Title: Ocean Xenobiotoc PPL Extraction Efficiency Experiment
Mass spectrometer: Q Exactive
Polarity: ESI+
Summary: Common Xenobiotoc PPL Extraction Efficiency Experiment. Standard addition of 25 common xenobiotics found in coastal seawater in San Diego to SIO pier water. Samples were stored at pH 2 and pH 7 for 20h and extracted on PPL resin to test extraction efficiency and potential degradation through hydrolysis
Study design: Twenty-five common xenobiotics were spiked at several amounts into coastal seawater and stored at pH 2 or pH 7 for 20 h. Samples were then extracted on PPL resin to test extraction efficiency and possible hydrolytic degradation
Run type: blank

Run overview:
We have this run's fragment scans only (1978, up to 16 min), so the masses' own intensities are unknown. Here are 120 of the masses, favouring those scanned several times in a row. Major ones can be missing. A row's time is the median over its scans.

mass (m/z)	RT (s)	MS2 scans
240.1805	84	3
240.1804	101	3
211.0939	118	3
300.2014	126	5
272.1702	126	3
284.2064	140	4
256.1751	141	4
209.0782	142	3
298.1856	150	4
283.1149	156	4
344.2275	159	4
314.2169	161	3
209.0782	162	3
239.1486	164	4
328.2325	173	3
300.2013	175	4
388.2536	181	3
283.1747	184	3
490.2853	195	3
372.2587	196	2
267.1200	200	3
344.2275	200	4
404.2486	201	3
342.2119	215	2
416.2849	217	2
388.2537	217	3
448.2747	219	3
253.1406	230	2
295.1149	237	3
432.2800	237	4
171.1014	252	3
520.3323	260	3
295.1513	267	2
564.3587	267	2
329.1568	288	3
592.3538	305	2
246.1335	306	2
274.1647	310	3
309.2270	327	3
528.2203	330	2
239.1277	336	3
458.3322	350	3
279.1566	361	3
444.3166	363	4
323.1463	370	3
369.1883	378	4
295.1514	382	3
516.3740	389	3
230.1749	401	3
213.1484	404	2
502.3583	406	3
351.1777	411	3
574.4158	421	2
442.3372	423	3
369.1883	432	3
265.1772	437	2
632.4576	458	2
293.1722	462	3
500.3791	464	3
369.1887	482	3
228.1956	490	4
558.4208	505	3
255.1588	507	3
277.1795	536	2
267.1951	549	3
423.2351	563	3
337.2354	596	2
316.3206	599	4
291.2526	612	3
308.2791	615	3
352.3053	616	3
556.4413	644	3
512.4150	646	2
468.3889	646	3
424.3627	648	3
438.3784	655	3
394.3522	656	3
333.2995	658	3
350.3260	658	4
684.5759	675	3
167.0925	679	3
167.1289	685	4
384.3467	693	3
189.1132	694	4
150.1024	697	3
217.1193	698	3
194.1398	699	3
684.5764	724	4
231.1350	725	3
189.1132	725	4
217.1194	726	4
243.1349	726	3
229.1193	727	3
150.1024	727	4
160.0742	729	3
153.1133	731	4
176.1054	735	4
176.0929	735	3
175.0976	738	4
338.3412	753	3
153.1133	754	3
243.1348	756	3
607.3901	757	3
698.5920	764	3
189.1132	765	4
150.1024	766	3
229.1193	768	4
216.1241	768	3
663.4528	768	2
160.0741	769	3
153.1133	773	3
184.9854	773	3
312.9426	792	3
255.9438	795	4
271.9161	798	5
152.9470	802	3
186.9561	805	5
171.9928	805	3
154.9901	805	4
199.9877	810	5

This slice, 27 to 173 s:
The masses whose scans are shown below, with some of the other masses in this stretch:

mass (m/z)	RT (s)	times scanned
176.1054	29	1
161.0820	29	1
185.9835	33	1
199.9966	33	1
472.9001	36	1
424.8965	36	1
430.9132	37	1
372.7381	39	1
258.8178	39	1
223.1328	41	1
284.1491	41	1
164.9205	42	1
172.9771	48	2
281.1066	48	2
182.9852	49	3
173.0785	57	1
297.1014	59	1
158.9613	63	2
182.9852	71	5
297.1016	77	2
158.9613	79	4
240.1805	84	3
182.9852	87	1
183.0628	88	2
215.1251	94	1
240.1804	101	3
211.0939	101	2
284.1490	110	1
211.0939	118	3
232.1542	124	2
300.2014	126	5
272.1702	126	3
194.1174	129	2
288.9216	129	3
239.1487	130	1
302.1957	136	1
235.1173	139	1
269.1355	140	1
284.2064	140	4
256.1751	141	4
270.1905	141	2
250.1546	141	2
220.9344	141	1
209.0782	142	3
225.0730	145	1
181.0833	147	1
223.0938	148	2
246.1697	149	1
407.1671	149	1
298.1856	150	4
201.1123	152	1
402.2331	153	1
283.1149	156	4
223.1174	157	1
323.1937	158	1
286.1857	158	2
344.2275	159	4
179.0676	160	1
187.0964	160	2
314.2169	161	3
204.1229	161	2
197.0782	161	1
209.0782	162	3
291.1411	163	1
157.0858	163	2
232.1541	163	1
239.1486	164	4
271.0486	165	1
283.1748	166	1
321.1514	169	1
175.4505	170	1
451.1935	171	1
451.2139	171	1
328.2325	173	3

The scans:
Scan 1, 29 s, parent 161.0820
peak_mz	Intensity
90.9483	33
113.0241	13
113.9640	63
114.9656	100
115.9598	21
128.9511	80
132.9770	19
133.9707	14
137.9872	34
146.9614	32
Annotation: Likely inorganic or metal-containing ion. (p = 0.80)

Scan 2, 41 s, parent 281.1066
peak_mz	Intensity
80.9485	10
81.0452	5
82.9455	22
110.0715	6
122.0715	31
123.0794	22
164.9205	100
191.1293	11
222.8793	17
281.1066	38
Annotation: Ion formula probably C12H17N4O2S+. Much of the strong signal is not assigned to this ion.

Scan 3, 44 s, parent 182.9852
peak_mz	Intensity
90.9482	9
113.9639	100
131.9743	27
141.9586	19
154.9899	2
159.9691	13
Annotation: Likely inorganic or metal-containing ion. (p = 0.80)

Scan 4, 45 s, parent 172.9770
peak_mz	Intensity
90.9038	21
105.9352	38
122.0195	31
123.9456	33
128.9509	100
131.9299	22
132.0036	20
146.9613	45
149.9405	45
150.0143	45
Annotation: Likely inorganic or metal-containing ion. (p = 0.80)

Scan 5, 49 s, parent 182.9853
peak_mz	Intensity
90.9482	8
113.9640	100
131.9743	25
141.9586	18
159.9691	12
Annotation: Likely inorganic or metal-containing ion. (p = 0.80)

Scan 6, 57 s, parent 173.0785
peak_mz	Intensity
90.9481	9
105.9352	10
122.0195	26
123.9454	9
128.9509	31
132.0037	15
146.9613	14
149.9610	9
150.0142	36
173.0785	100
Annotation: Ion formula probably C6H14NaO4+. This scan alone may not settle the call. Much of the strong signal is not assigned to this ion.

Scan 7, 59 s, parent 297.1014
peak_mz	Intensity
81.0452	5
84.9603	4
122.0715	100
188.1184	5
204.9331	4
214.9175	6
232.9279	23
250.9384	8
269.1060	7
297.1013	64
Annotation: Tentative formulas, best first: C12H17N4O3S+, score 0.14. By mass alone: 122.0715 C6H8N3+.

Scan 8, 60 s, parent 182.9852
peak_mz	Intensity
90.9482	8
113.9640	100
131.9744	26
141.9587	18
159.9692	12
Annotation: Likely inorganic or metal-containing ion. (p = 0.80)

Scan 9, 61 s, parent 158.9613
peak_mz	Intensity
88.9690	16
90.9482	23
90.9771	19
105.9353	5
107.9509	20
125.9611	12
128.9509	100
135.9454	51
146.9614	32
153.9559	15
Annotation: Likely salt cluster ion. (p = 0.80)

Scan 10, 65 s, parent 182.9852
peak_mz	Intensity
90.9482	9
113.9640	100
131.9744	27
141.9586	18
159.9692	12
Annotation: Likely inorganic or metal-containing ion. (p = 0.80)

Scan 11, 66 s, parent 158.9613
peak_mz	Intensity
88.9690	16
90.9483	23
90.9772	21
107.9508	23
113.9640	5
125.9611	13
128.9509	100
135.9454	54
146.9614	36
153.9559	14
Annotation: Likely salt cluster ion. (p = 0.80)

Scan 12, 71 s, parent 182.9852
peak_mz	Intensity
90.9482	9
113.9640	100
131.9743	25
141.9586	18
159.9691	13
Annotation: Likely inorganic or metal-containing ion. (p = 0.80)

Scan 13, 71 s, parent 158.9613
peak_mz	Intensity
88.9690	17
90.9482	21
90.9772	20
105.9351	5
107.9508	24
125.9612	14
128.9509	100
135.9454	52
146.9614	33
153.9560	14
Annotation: Likely salt cluster ion. (p = 0.80)

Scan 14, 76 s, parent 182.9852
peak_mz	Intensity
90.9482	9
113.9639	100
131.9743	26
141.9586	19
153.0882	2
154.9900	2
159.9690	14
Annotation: Likely inorganic or metal-containing ion. (p = 0.80)

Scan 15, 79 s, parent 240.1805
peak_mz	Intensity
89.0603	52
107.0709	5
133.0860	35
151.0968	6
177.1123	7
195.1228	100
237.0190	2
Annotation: Likely 3,6,9,12-Tetraoxatetradecan-1-ol, CCOCCOCCOCCOCCO (C10H22O5, [M+NH4]+). (p = 0.73). Class: Organooxygen compounds.
Ranked candidates for C10H22O5 [M+NH4]+: 3,6,9,12-Tetraoxatetradecan-1-ol, CCOCCOCCOCCOCCO, p=0.73; other, p=0.27
Assigned peaks: 195.1228 = C8H19O5+ (C2H7N lost); 177.1123 = C8H17O4+; 151.0968 = C6H15O4+ (C4H11NO lost); 107.0709 = C4H11O3+; 89.0603 = C4H9O2+

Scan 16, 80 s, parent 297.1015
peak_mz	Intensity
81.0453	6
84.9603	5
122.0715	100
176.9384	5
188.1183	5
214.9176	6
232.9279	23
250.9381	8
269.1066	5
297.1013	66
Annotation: Tentative formulas, best first: C12H17N4O3S+, score 0.53. The first would be C12H16N4O3S as [M+H]+. Under C12H17N4O3S+: assigned ions: 269.1066 C11H17N4O2S+, 188.1183 C11H14N3+, 122.0715 C6H8N3+, 81.0453 C4H5N2+.

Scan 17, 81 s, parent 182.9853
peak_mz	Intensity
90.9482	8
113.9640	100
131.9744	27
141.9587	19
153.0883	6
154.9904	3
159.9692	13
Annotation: Likely inorganic or metal-containing ion. (p = 0.80)

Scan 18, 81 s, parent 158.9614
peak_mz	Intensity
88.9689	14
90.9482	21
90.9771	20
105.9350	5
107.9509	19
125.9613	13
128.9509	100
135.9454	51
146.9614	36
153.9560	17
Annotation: Likely salt cluster ion. (p = 0.80)

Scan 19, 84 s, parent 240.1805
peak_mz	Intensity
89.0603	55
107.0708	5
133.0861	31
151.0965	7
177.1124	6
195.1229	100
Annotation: Likely 3,6,9,12-Tetraoxatetradecan-1-ol, CCOCCOCCOCCOCCO (C10H22O5, [M+NH4]+). (p = 0.73). Class: Organooxygen compounds.
Ranked candidates for C10H22O5 [M+NH4]+: 3,6,9,12-Tetraoxatetradecan-1-ol, CCOCCOCCOCCOCCO, p=0.73; other, p=0.27
Assigned peaks: 195.1229 = C8H19O5+ (C2H7N lost); 177.1124 = C8H17O4+; 151.0965 = C6H15O4+ (C4H11NO lost); 107.0708 = C4H11O3+; 89.0603 = C4H9O2+

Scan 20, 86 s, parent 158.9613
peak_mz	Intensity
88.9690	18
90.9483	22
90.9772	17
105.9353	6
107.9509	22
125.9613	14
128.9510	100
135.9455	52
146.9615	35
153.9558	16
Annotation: Likely salt cluster ion. (p = 0.80)

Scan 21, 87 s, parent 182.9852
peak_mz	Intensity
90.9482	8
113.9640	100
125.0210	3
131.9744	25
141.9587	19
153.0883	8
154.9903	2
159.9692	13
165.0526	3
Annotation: Likely inorganic or metal-containing ion. (p = 0.80)

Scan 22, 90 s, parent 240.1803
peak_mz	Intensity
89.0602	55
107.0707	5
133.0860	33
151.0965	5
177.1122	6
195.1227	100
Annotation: Likely 3,6,9,12-Tetraoxatetradecan-1-ol, CCOCCOCCOCCOCCO (C10H22O5, [M+NH4]+). (p = 0.73). Class: Organooxygen compounds.
Ranked candidates for C10H22O5 [M+NH4]+: 3,6,9,12-Tetraoxatetradecan-1-ol, CCOCCOCCOCCOCCO, p=0.73; other, p=0.27
Assigned peaks: 195.1227 = C8H19O5+ (C2H7N lost); 177.1122 = C8H17O4+; 151.0965 = C6H15O4+ (C4H11NO lost); 107.0707 = C4H11O3+; 89.0602 = C4H9O2+

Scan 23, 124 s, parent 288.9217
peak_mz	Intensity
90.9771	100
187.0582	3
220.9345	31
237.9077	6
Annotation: Likely inorganic or metal-containing ion. (p = 0.80)

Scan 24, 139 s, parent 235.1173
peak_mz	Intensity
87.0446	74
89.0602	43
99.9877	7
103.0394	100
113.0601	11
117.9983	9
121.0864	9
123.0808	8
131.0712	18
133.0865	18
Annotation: C10H19O6+; most likely C10H18O6 as [M+H]+. No structure assigned. (p = 0.70).
Ranked candidates: O=C1COCCOCCOCCOCCO1 as [M+H]+ (in silico), p=0.12; O=C(CO)OCCOCCOCCOCCO as [M+H-H2O]+, p=0.05; other, p=0.83
Assigned peaks: 133.0865 = C6H13O3+; 131.0712 = C6H11O3+; 121.0864 = C5H13O3+; 113.0601 = C6H9O2+; 103.0394 = C4H7O3+; 89.0602 = C4H9O2+; 87.0446 = C4H7O2+

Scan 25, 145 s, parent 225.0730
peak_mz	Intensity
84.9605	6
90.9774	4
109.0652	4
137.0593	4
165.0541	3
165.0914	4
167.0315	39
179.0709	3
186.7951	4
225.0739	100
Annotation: C9H14NaO5+; most likely C9H14O5 as [M+Na]+. No structure assigned. (p = 0.70).
Assigned peaks: 225.0739 = precursor; 167.0315 = C6H8NaO4+ (C3H6O lost); 165.0541 = C9H9O3+; 137.0593 = C8H9O2+; 109.0652 = C7H9O+

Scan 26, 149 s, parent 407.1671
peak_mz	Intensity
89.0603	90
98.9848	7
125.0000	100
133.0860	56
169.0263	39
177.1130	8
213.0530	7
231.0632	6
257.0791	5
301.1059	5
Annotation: C14H32O11P+; most likely C14H31O11P as [M+H]+. No structure assigned. (p = 0.99).
Ranked candidates for C14H31O11P [M+H]+: O=P(O)(O)OCCOCCOCCOCCOCCOCCOCCO (in silico), p=0.20; other, p=0.80
Assigned peaks: 301.1059 = C10H22O8P+; 257.0791 = C8H18O7P+; 231.0632 = C6H16O7P+; 213.0530 = C6H14O6P+; 177.1130 = C8H17O4+; 169.0263 = C4H10O5P+; 133.0860 = C6H13O3+; 125.0000 = C2H6O4P+; 98.9848 = H4O4P+; 89.0603 = C4H9O2+

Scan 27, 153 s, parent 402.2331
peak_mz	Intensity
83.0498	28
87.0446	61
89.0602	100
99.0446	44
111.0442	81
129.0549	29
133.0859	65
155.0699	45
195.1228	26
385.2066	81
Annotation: Ion formula probably C16H36NO10+. (p = 0.58).
Assigned peaks: 385.2066 = C16H33O10+ (NH3 lost); 195.1228 = C8H19O5+; 155.0699 = C8H11O3+; 133.0859 = C6H13O3+; 129.0549 = C6H9O3+; 111.0442 = C6H7O2+; 99.0446 = C5H7O2+; 89.0602 = C4H9O2+; 87.0446 = C4H7O2+; 83.0498 = C5H7O+

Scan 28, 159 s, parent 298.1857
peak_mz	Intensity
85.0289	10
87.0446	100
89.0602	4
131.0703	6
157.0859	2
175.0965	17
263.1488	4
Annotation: C12H28NO7+; most likely C12H24O7 as [M+NH4]+. No structure assigned. (p = 0.98).
Ranked candidates for C12H24O7 [M+NH4]+: O=CCOCCOCCOCCOCCOCCO, p=0.19; 1,4,7,10,13,16-hexaoxacyclooctadecan-2-ol, OC1COCCOCCOCCOCCOCCO1, p=0.06; other, p=0.75
Assigned peaks: 263.1488 = C12H23O6+ (H2O + NH3 lost); 131.0703 = C6H11O3+; 89.0602 = C4H9O2+; 87.0446 = C4H7O2+; 85.0289 = C4H5O2+

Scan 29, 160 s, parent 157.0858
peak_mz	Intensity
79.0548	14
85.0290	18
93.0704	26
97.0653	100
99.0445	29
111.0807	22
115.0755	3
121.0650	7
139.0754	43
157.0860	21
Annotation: C8H13O3+; most likely C8H12O3 as [M+H]+. No structure assigned. (p = 0.86).
Ranked candidates for C8H12O3 [M+H]+: octane-2,4,7-trione, CC(=O)CCC(=O)CC(C)=O, p=0.11; 4,7-dioxooctanal, CC(=O)CCC(=O)CCC=O, p=0.11; 6-(2-oxopropyl)oxan-2-one, CC(=O)CC1CCCC(=O)O1, p=0.10; other, p=0.68
Assigned peaks: 157.0860 = precursor; 139.0754 = C8H11O2+ (H2O lost); 121.0650 = C8H9O+ (2 H2O lost); 111.0807 = C7H11O+ (CH2O2 lost); 99.0445 = C5H7O2+ (C3H6O lost); 97.0653 = C6H9O+ (C2H4O2 lost); 93.0704 = C7H9+ (CH2O2 + H2O lost); 85.0290 = C4H5O2+ (C4H8O lost); 79.0548 = C6H7+ (C2H6O3 lost)

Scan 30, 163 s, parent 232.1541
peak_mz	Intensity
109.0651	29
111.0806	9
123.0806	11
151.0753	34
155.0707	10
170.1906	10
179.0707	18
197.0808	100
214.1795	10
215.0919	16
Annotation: C11H22NO4+; most likely C11H18O4 as [M+NH4]+. No structure assigned.

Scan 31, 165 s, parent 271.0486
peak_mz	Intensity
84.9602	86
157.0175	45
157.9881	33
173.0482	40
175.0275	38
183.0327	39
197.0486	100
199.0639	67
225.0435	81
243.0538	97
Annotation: Precursor loses CO to 243.0538, CH2O2 to 225.0435, C2H2O3 to 197.0486.

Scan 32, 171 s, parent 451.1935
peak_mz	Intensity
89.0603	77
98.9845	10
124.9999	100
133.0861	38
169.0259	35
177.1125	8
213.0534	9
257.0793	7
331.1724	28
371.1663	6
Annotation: C16H36O12P+; most likely C16H35O12P as [M+H]+. No structure assigned. (p = 0.93).
Ranked candidates for C16H35O12P [M+H]+: O=P(O)(O)OCCOCCOCCOCCOCCOCCOCCOCCO (in silico), p=0.10; O=P(O)(OCCOCCOCCOCCO)OCCOCCOCCOCCO (in silico), p=0.06; other, p=0.84
Assigned peaks: 257.0793 = C8H18O7P+; 213.0534 = C6H14O6P+; 177.1125 = C8H17O4+; 169.0259 = C4H10O5P+; 133.0861 = C6H13O3+; 124.9999 = C2H6O4P+; 98.9845 = H4O4P+; 89.0603 = C4H9O2+

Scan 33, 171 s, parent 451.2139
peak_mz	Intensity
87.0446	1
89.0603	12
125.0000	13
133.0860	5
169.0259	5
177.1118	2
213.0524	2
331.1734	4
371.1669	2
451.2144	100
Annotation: C18H36NaO11+; most likely C18H36O11 as [M+Na]+. No structure assigned. This ion alone may not settle the call. (p = 0.91).
Assigned peaks: 451.2144 = precursor; 331.1734 = C14H28NaO7+; 177.1118 = C8H17O4+; 133.0860 = C6H13O3+; 89.0603 = C4H9O2+; 87.0446 = C4H7O2+

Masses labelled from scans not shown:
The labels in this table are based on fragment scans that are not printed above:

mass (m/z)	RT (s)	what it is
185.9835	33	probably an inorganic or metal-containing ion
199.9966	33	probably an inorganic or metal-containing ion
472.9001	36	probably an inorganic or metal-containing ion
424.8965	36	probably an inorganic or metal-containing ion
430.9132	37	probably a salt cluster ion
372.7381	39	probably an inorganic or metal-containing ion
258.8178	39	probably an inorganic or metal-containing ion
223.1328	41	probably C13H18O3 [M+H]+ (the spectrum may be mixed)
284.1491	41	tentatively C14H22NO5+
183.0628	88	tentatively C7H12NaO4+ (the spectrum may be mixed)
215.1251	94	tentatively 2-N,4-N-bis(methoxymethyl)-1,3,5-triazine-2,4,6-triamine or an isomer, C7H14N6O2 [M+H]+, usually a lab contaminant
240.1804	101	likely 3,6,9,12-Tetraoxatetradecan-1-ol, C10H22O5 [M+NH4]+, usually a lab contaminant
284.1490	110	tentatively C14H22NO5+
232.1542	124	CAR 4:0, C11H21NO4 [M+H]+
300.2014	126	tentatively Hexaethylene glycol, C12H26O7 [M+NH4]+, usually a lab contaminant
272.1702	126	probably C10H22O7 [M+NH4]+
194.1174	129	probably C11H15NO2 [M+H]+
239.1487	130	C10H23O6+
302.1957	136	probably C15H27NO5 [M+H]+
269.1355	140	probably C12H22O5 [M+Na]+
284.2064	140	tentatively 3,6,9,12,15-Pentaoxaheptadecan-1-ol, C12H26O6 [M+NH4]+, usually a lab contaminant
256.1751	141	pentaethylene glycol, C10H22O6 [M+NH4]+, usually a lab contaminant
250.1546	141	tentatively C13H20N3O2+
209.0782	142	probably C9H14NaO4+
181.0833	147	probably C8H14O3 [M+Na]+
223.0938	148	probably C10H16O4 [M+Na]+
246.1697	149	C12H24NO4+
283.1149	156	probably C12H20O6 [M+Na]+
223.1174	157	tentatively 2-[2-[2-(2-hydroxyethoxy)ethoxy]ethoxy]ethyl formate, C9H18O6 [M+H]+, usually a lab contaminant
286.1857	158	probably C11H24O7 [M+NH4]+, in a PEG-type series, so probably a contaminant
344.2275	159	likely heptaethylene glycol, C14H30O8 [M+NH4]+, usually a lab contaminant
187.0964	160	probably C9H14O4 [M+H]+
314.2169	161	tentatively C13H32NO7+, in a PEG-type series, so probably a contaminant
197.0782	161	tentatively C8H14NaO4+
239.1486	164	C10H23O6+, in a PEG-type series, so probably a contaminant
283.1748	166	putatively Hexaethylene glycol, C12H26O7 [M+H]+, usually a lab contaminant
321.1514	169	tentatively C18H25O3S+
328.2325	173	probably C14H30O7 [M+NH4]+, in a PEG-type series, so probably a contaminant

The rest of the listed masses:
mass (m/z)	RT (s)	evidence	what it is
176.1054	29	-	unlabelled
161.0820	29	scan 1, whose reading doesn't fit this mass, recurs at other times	unlabelled (perhaps background, or a peak's tail)
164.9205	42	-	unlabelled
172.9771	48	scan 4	probably an inorganic or metal-containing ion
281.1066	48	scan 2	tentatively C12H17N4O2S+ (the spectrum may be mixed)
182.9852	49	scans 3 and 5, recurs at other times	probably an inorganic or metal-containing ion (perhaps background, or a peak's tail)
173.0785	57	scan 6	tentatively C6H14NaO4+ (the spectrum may be mixed)
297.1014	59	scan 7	unlabelled
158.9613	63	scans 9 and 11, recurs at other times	probably a salt cluster ion (perhaps background, or a peak's tail)
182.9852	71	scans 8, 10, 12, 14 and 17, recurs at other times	probably an inorganic or metal-containing ion (perhaps background, or a peak's tail)
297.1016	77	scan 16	unlabelled
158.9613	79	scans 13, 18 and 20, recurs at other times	probably a salt cluster ion (perhaps background, or a peak's tail)
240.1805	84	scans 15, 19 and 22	likely 3,6,9,12-Tetraoxatetradecan-1-ol, C10H22O5 [M+NH4]+, usually a lab contaminant
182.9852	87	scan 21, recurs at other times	probably an inorganic or metal-containing ion (perhaps background, or a peak's tail)
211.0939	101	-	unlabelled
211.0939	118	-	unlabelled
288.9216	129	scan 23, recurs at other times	probably an inorganic or metal-containing ion (perhaps background, or a peak's tail)
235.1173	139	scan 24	probably C10H18O6 [M+H]+
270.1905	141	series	likely an ethoxylated polymer, in a series with steps of C2H4O
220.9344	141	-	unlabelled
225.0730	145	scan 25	probably C9H14O5 [M+Na]+
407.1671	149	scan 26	probably C14H31O11P [M+H]+
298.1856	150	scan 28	probably C12H24O7 [M+NH4]+, in a PEG-type series, so probably a contaminant
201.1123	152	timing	probably [M+H]+ of the molecule that gives 223.0938 (C10H16O4)
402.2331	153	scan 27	tentatively C16H36NO10+
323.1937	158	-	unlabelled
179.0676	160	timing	probably [M+Na]+ of the molecule that gives 157.0858 (C8H12O3)
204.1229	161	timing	probably [M+NH4]+ of the molecule that gives 187.0964 (C9H14O4)
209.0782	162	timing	probably [M+Na]+ of the molecule that gives 187.0964 (C9H14O4)
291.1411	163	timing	probably [M+Na]+ of the molecule that gives 286.1857 (C11H24O7), in a PEG-type series, so probably a contaminant
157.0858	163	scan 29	probably C8H12O3 [M+H]+
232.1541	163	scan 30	probably C11H18O4 [M+NH4]+
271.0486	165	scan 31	unlabelled
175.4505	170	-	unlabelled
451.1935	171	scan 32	probably C16H35O12P [M+H]+
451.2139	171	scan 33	probably C18H36O11 [M+Na]+

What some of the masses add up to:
- At 148 s, 2 masses probably come from one molecule, C10H16O4: 223.0938 [M+Na]+ and 201.1123 [M+H]+.
- At 158 s, 2 masses probably come from one molecule, C11H24O7, in a PEG-type series, so probably a contaminant: 286.1857 [M+NH4]+ and 291.1411 [M+Na]+.
- At 160 s, 3 masses probably come from one molecule, C9H14O4: 187.0964 [M+H]+, 209.0782 [M+Na]+ and 204.1229 [M+NH4]+.
- At 163 s, 2 masses probably come from one molecule, C8H12O3: 157.0858 [M+H]+ and 179.0676 [M+Na]+.